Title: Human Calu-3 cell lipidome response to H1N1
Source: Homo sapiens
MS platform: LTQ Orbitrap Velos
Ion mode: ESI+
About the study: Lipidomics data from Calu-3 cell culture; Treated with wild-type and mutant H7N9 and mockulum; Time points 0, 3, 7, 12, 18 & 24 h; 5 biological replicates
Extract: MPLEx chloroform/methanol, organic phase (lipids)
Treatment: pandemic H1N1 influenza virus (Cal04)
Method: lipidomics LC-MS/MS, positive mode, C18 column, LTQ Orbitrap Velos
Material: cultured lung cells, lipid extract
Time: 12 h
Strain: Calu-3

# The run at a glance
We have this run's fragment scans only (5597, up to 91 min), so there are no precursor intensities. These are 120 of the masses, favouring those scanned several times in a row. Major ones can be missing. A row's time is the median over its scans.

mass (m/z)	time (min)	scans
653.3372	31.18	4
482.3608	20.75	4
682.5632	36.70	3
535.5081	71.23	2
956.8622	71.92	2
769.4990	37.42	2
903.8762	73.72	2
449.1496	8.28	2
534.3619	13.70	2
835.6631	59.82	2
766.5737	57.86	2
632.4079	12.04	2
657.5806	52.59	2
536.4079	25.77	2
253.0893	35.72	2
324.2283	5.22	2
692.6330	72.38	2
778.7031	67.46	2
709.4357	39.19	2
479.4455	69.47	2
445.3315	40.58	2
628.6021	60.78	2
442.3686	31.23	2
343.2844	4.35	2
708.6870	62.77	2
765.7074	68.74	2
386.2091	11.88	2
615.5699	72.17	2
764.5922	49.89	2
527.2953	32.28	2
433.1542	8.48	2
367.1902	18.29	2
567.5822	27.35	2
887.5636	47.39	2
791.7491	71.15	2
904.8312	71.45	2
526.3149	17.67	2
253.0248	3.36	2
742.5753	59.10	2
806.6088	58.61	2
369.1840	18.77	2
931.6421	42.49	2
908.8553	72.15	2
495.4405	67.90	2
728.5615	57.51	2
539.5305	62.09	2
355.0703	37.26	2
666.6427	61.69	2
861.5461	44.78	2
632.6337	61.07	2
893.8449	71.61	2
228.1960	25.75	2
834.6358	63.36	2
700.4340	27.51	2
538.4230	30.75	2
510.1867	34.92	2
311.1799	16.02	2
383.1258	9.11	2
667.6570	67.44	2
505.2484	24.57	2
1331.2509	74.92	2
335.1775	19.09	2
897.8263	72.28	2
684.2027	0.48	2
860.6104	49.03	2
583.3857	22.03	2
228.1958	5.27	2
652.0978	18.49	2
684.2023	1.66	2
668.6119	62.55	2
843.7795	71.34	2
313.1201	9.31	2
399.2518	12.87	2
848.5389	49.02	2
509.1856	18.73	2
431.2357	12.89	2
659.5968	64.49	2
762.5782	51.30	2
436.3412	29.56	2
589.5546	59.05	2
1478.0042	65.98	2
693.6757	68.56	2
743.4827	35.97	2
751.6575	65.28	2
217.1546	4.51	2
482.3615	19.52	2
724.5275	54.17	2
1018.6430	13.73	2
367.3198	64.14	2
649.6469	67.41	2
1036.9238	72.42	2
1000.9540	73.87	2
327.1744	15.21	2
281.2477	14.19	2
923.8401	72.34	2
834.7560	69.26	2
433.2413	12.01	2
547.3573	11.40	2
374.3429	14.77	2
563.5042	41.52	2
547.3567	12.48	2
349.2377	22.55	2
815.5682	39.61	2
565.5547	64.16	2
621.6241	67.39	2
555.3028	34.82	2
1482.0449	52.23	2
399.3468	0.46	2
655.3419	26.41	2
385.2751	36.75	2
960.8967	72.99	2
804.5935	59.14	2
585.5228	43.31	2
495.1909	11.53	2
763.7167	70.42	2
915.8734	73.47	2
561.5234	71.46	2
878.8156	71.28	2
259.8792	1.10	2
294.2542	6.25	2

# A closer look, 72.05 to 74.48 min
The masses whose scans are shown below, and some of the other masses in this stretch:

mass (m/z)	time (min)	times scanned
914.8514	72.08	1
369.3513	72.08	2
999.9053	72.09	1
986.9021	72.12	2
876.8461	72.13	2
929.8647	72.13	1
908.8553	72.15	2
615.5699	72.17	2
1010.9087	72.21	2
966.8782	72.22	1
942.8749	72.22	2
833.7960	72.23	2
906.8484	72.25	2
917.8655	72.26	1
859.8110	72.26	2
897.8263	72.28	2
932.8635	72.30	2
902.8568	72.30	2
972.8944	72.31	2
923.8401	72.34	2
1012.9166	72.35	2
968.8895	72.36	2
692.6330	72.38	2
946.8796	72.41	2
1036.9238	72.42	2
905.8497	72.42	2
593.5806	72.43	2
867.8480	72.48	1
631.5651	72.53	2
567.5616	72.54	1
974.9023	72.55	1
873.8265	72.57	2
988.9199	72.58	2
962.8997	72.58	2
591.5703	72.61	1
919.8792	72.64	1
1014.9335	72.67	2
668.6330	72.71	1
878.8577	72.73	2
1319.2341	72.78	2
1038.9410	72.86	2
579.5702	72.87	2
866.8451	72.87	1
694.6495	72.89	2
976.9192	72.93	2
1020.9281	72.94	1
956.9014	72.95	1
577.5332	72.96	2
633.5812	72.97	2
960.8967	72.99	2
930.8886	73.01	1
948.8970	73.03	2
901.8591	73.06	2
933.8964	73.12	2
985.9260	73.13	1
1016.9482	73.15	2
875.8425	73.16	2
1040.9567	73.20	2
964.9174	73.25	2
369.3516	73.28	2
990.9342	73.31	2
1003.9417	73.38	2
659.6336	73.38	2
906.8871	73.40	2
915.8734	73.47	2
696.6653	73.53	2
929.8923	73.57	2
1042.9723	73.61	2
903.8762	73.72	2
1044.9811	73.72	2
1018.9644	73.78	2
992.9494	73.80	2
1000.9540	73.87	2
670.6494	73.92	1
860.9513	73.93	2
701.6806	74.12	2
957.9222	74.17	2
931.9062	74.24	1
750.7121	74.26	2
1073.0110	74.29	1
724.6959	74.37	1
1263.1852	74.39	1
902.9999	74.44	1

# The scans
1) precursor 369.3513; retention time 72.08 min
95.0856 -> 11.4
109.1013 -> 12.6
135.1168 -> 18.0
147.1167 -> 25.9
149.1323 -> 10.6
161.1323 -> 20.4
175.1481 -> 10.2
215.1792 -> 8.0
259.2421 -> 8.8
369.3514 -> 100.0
Composition C27H45+; not identified further. (p = 1.00)

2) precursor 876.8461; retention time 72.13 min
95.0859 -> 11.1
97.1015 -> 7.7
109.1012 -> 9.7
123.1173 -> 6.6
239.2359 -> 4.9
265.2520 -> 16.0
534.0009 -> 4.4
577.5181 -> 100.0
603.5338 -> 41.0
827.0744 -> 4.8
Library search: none. No formula scored well. Low-mass fragments fit 123.1173 C9H15+, 109.1012 C8H13+, 97.1015 C7H13+, 95.0859 C7H11+.

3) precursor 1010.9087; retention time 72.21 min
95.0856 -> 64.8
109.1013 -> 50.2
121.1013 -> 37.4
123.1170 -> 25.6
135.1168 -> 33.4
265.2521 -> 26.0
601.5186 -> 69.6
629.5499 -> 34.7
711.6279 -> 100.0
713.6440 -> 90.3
triacylglycerol; TG 62:5; C65H116O6; [M+NH4]+.

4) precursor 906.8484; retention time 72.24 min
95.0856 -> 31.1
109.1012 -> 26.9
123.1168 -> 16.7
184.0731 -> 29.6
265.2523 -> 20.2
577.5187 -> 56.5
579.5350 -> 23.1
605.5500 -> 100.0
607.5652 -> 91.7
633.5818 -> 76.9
[M+NH4]+ of TG 54:1, C57H108O6 (rule-based lipid annotation).

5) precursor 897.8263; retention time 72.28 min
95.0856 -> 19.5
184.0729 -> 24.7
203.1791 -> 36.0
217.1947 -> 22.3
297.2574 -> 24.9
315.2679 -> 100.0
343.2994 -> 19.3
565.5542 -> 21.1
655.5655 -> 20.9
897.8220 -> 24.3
Likely formula C59H108O5 ([M+H]+, ion C59H109O5+). (p = 0.95)

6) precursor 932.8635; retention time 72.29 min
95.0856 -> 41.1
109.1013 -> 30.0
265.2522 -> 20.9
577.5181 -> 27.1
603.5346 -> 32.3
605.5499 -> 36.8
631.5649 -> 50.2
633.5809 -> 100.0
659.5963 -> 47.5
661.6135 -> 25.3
triacylglycerol; TG 56:2; C59H110O6; [M+NH4]+.

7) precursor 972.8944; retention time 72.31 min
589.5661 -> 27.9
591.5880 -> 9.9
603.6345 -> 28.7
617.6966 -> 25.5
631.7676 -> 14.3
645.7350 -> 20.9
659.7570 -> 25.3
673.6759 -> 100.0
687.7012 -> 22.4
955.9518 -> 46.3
Composition C62H118NO6+; not identified further. (p = 0.94)

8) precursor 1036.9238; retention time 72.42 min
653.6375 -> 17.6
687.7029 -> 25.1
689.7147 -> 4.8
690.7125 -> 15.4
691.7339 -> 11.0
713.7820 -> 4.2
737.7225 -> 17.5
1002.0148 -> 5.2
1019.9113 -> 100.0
Composition C67H122NO6+; not identified further. A better scan would help confirm this.

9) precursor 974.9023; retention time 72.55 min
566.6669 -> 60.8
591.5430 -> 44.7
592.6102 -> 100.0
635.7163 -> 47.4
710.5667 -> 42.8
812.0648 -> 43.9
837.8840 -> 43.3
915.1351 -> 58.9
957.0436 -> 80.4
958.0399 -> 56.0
Ion formula probably C62H118NO6+. What was isolated is the M+2 isotope of that ion.

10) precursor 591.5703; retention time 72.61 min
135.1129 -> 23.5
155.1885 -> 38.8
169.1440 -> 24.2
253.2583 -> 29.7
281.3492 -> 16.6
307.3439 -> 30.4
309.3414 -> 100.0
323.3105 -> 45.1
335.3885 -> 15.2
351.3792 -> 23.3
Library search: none. No formula scored well. Low-mass fragments fit 169.1440 C8H17N4+, 135.1129 C5H15N2O2+.

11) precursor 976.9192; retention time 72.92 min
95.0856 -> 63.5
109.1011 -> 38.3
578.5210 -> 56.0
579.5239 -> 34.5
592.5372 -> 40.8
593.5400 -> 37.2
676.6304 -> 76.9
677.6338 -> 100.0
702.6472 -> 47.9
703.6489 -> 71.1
Ion formula probably C62H120NO6+. What was isolated is the M+2 isotope of that ion. (p = 0.85)

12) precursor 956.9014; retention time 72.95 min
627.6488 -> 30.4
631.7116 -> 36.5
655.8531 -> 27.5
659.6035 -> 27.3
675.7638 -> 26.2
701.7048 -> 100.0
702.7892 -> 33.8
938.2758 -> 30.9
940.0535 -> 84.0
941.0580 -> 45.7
Ion formula probably C62H118NO5+. This ion alone may not settle the call.

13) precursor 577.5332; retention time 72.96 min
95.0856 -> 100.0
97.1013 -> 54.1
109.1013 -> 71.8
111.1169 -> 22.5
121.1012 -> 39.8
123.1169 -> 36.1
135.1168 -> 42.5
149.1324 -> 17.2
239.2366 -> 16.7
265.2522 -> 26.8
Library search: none. Ranked ion formulas (unconfirmed): C41H69O+, score 0.80. The first would be C41H68O as [M+H]+. Low-mass fragments fit 135.1168 C10H15+, 121.1012 C9H13+, 109.1013 C8H13+, 97.1013 C7H13+, 95.0856 C7H11+.

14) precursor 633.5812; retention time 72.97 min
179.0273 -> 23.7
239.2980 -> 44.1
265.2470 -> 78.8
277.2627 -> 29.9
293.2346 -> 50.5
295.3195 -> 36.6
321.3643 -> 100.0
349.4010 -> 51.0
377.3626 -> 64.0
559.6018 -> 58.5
Ion formula probably C41H77O4+. A better scan would help confirm this.

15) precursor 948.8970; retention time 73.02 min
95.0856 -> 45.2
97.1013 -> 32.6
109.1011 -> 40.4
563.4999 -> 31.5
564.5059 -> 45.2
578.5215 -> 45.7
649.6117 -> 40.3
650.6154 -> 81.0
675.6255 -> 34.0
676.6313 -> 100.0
[M+NH4]+ of TG 57:1, C60H114O6 (rule-based lipid annotation).

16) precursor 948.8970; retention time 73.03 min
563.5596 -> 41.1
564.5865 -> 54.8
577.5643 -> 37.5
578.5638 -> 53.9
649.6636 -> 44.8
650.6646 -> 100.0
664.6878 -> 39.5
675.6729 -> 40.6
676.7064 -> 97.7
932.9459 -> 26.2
Ion formula probably C60H118NO6+.

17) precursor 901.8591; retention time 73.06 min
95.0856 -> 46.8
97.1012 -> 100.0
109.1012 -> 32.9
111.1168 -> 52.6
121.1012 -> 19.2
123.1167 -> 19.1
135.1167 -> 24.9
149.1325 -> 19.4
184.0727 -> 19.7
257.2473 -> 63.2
Ion formula probably C59H113O5+.

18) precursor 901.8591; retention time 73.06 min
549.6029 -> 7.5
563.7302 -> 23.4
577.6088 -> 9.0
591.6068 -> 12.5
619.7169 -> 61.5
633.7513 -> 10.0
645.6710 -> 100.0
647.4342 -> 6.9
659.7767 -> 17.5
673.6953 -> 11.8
Composition C59H113O5+; not identified further. A better scan would help confirm this.

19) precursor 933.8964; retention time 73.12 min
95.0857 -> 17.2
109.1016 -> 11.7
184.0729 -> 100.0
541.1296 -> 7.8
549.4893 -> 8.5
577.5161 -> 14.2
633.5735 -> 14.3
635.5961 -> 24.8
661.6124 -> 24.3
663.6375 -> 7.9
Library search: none. No formula scored well. Low-mass fragments fit 109.1016 C8H13+, 95.0857 C7H11+.

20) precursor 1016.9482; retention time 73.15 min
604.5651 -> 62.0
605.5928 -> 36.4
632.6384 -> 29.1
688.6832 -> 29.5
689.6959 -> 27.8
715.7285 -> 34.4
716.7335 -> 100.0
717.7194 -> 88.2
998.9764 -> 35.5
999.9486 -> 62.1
Ion formula probably C65H124NO6+. What was isolated is the M+2 isotope of that ion.

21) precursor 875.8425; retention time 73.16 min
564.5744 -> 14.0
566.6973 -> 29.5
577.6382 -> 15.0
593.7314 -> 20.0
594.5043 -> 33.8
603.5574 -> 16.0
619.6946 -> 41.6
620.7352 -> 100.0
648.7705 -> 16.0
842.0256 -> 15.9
Ion formula probably C57H111O5+. A better scan would help confirm this.

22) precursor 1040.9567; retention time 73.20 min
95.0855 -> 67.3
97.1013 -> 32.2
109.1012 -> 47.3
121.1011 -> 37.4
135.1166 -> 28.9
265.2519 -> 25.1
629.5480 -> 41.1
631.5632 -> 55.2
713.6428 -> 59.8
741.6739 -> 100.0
Ion formula probably C67H126NO6+.

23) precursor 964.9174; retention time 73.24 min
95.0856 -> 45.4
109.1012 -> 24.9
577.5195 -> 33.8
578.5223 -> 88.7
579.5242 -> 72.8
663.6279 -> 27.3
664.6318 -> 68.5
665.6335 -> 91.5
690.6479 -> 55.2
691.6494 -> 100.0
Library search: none. No formula scored well. Low-mass fragments fit 109.1012 C8H13+, 95.0856 C7H11+.

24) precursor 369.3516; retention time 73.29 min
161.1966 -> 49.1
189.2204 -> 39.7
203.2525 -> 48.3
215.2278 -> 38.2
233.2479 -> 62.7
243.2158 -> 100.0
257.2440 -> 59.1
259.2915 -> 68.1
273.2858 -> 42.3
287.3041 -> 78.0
Composition C27H45+; not identified further. A better scan would help confirm this. Some main peaks are unassigned, so the spectrum may be mixed.

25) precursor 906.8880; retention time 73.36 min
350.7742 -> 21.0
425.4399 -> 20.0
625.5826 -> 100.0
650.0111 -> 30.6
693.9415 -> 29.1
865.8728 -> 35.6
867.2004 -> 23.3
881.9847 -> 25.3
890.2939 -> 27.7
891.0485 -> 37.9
Ion formula probably C58H116NO5+. A better scan would help confirm this.

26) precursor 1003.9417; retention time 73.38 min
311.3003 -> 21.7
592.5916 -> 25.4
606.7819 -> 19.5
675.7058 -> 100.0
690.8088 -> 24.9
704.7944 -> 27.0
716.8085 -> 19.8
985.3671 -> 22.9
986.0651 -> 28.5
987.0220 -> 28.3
Ion formula probably C64H124NO6+. What was isolated is the M+1 isotope of that ion.

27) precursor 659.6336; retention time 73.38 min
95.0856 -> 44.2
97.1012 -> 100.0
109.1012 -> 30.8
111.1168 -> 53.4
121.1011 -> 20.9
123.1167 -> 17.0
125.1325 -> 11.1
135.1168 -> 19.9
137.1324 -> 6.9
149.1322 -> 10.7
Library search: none. Ranked ion formulas (unconfirmed): C44H83O3+, score 0.78. Low-mass fragments fit 121.1011 C9H13+, 111.1168 C8H15+, 109.1012 C8H13+, 97.1012 C7H13+, 95.0856 C7H11+.

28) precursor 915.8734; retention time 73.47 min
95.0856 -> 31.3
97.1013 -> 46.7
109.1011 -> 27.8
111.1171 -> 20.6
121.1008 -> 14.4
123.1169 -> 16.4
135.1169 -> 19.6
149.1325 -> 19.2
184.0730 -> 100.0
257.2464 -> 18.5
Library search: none. No formula scored well. Low-mass fragments fit 135.1169 C10H15+, 111.1171 C8H15+, 109.1011 C8H13+, 97.1013 C7H13+, 95.0856 C7H11+.

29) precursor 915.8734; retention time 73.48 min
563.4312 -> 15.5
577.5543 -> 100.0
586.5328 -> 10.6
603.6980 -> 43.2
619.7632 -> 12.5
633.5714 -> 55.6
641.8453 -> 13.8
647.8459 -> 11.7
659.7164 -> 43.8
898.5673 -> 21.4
Ion formula probably C60H115O5+.

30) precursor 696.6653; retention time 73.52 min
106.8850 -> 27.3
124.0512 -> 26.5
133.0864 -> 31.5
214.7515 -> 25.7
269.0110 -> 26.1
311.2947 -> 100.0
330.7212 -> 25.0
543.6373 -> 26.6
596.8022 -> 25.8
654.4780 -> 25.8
Ion formula probably C47H86NO2+. A better scan would help confirm this.

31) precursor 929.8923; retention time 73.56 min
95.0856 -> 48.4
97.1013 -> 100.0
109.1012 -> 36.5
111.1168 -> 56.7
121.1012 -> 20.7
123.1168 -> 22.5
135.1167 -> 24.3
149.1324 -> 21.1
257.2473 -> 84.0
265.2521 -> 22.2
Likely formula C61H116O5 ([M+H]+, ion C61H117O5+). (p = 0.81)

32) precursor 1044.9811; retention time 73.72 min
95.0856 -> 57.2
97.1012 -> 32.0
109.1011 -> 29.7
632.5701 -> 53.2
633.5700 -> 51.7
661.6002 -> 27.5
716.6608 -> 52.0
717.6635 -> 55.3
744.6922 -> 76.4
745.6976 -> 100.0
Ion formula probably C67H128NO6+. What was isolated is the M+2 isotope of that ion. (p = 0.71)

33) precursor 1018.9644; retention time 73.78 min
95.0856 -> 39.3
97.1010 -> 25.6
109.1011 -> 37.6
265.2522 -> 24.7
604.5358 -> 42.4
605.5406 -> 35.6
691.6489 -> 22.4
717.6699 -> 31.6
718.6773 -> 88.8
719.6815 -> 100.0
Composition C65H126NO6+; not identified further. (p = 0.92) Likely class: Glycerolipids. What was isolated is the M+2 isotope of that ion.

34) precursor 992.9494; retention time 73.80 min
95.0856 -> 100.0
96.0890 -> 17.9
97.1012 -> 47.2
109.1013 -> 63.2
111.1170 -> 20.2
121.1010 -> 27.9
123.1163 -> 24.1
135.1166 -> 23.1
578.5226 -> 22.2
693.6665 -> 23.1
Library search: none. No formula scored well. Low-mass fragments fit 123.1163 C9H15+, 121.1010 C9H13+, 109.1013 C8H13+, 97.1012 C7H13+, 95.0856 C7H11+.

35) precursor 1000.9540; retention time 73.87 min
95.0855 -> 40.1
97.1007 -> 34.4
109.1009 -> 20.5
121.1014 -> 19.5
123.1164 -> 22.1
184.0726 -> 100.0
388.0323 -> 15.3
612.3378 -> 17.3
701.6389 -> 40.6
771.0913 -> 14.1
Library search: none. No formula scored well. Low-mass fragments fit 123.1164 C9H15+, 121.1014 C9H13+, 109.1009 C8H13+, 97.1007 C7H13+, 95.0855 C7H11+.

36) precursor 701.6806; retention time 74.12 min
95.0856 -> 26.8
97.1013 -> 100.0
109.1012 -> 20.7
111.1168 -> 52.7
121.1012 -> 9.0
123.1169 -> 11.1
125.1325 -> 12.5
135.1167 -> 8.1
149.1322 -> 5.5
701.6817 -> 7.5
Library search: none. Ranked ion formulas (unconfirmed): C47H89O3+, score 0.86. The first would be C47H88O3 as [M+H]+. Low-mass fragments fit 125.1325 C9H17+, 111.1168 C8H15+, 109.1012 C8H13+, 97.1013 C7H13+, 95.0856 C7H11+.

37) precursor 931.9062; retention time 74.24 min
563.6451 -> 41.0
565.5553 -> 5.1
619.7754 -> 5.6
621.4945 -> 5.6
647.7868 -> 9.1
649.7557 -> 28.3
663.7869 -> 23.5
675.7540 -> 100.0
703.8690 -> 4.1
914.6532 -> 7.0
Ion formula probably C61H119O5+. This ion alone may not settle the call.

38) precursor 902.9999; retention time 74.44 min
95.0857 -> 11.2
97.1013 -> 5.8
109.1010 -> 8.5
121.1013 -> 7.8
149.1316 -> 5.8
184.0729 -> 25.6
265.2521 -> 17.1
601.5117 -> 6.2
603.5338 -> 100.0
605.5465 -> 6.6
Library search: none. No formula scored well. Low-mass fragments fit 149.1316 C11H17+, 121.1013 C9H13+, 109.1010 C8H13+, 97.1013 C7H13+, 95.0857 C7H11+.

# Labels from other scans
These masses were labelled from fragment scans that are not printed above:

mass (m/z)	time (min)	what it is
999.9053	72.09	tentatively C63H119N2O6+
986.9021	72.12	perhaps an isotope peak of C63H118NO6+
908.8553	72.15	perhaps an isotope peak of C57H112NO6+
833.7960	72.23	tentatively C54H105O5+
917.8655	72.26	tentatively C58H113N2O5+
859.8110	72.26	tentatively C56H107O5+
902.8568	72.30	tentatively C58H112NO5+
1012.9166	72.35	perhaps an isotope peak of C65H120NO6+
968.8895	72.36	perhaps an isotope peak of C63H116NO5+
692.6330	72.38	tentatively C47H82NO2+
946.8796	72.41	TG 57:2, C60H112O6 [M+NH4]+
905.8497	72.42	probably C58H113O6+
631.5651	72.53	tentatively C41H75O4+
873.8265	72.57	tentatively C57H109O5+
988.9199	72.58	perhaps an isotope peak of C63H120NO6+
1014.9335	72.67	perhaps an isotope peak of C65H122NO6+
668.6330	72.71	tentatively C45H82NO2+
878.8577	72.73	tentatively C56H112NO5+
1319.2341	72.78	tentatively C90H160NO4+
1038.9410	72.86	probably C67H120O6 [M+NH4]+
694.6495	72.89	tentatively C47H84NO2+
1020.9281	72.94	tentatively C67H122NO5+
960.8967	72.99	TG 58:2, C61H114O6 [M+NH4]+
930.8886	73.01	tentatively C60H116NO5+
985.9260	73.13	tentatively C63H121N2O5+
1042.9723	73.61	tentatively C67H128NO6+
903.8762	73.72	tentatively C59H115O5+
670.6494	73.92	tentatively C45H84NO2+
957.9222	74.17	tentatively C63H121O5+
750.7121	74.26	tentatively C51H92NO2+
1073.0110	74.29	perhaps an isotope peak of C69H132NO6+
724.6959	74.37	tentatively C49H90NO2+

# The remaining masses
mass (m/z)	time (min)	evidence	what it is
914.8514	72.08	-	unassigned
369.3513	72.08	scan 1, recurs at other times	C27H45+ (perhaps background, or a peak's tail)
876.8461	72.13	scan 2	unassigned
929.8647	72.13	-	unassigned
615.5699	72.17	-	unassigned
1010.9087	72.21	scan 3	TG 62:5, C65H116O6 [M+NH4]+
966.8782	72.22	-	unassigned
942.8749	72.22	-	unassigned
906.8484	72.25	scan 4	TG 54:1, C57H108O6 [M+NH4]+
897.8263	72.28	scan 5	probably C59H108O5 [M+H]+
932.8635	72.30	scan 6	TG 56:2, C59H110O6 [M+NH4]+
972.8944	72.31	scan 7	C62H118NO6+
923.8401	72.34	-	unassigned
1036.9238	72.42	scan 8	probably C67H122NO6+
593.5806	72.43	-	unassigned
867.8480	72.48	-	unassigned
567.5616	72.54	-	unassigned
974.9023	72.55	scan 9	perhaps an isotope peak of C62H118NO6+
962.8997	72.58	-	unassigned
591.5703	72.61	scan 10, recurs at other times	unassigned (perhaps background, or a peak's tail)
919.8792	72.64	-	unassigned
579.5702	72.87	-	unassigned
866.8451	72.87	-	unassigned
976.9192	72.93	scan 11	perhaps an isotope peak of C62H120NO6+
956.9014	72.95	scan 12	tentatively C62H118NO5+
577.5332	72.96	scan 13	unassigned
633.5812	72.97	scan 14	tentatively C41H77O4+
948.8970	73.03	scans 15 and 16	TG 57:1, C60H114O6 [M+NH4]+
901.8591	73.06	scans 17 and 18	tentatively C59H113O5+
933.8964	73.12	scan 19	unassigned
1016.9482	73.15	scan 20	perhaps an isotope peak of C65H124NO6+
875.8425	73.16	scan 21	tentatively C57H111O5+
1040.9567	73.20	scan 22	tentatively C67H126NO6+
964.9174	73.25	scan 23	unassigned
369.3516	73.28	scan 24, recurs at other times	probably C27H45+ (the spectrum may be mixed) (perhaps background, or a peak's tail)
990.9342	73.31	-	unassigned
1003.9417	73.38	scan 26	perhaps an isotope peak of C64H124NO6+
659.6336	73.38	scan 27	unassigned
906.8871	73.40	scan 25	tentatively C58H116NO5+
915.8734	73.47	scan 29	tentatively C60H115O5+
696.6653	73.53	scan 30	tentatively C47H86NO2+
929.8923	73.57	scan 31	probably C61H116O5 [M+H]+
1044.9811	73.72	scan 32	perhaps an isotope peak of C67H128NO6+
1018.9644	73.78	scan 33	perhaps an isotope peak of C65H126NO6+
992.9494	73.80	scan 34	unassigned
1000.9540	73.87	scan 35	unassigned
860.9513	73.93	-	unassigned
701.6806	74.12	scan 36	unassigned
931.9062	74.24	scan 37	tentatively C61H119O5+
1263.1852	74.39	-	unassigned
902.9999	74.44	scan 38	unassigned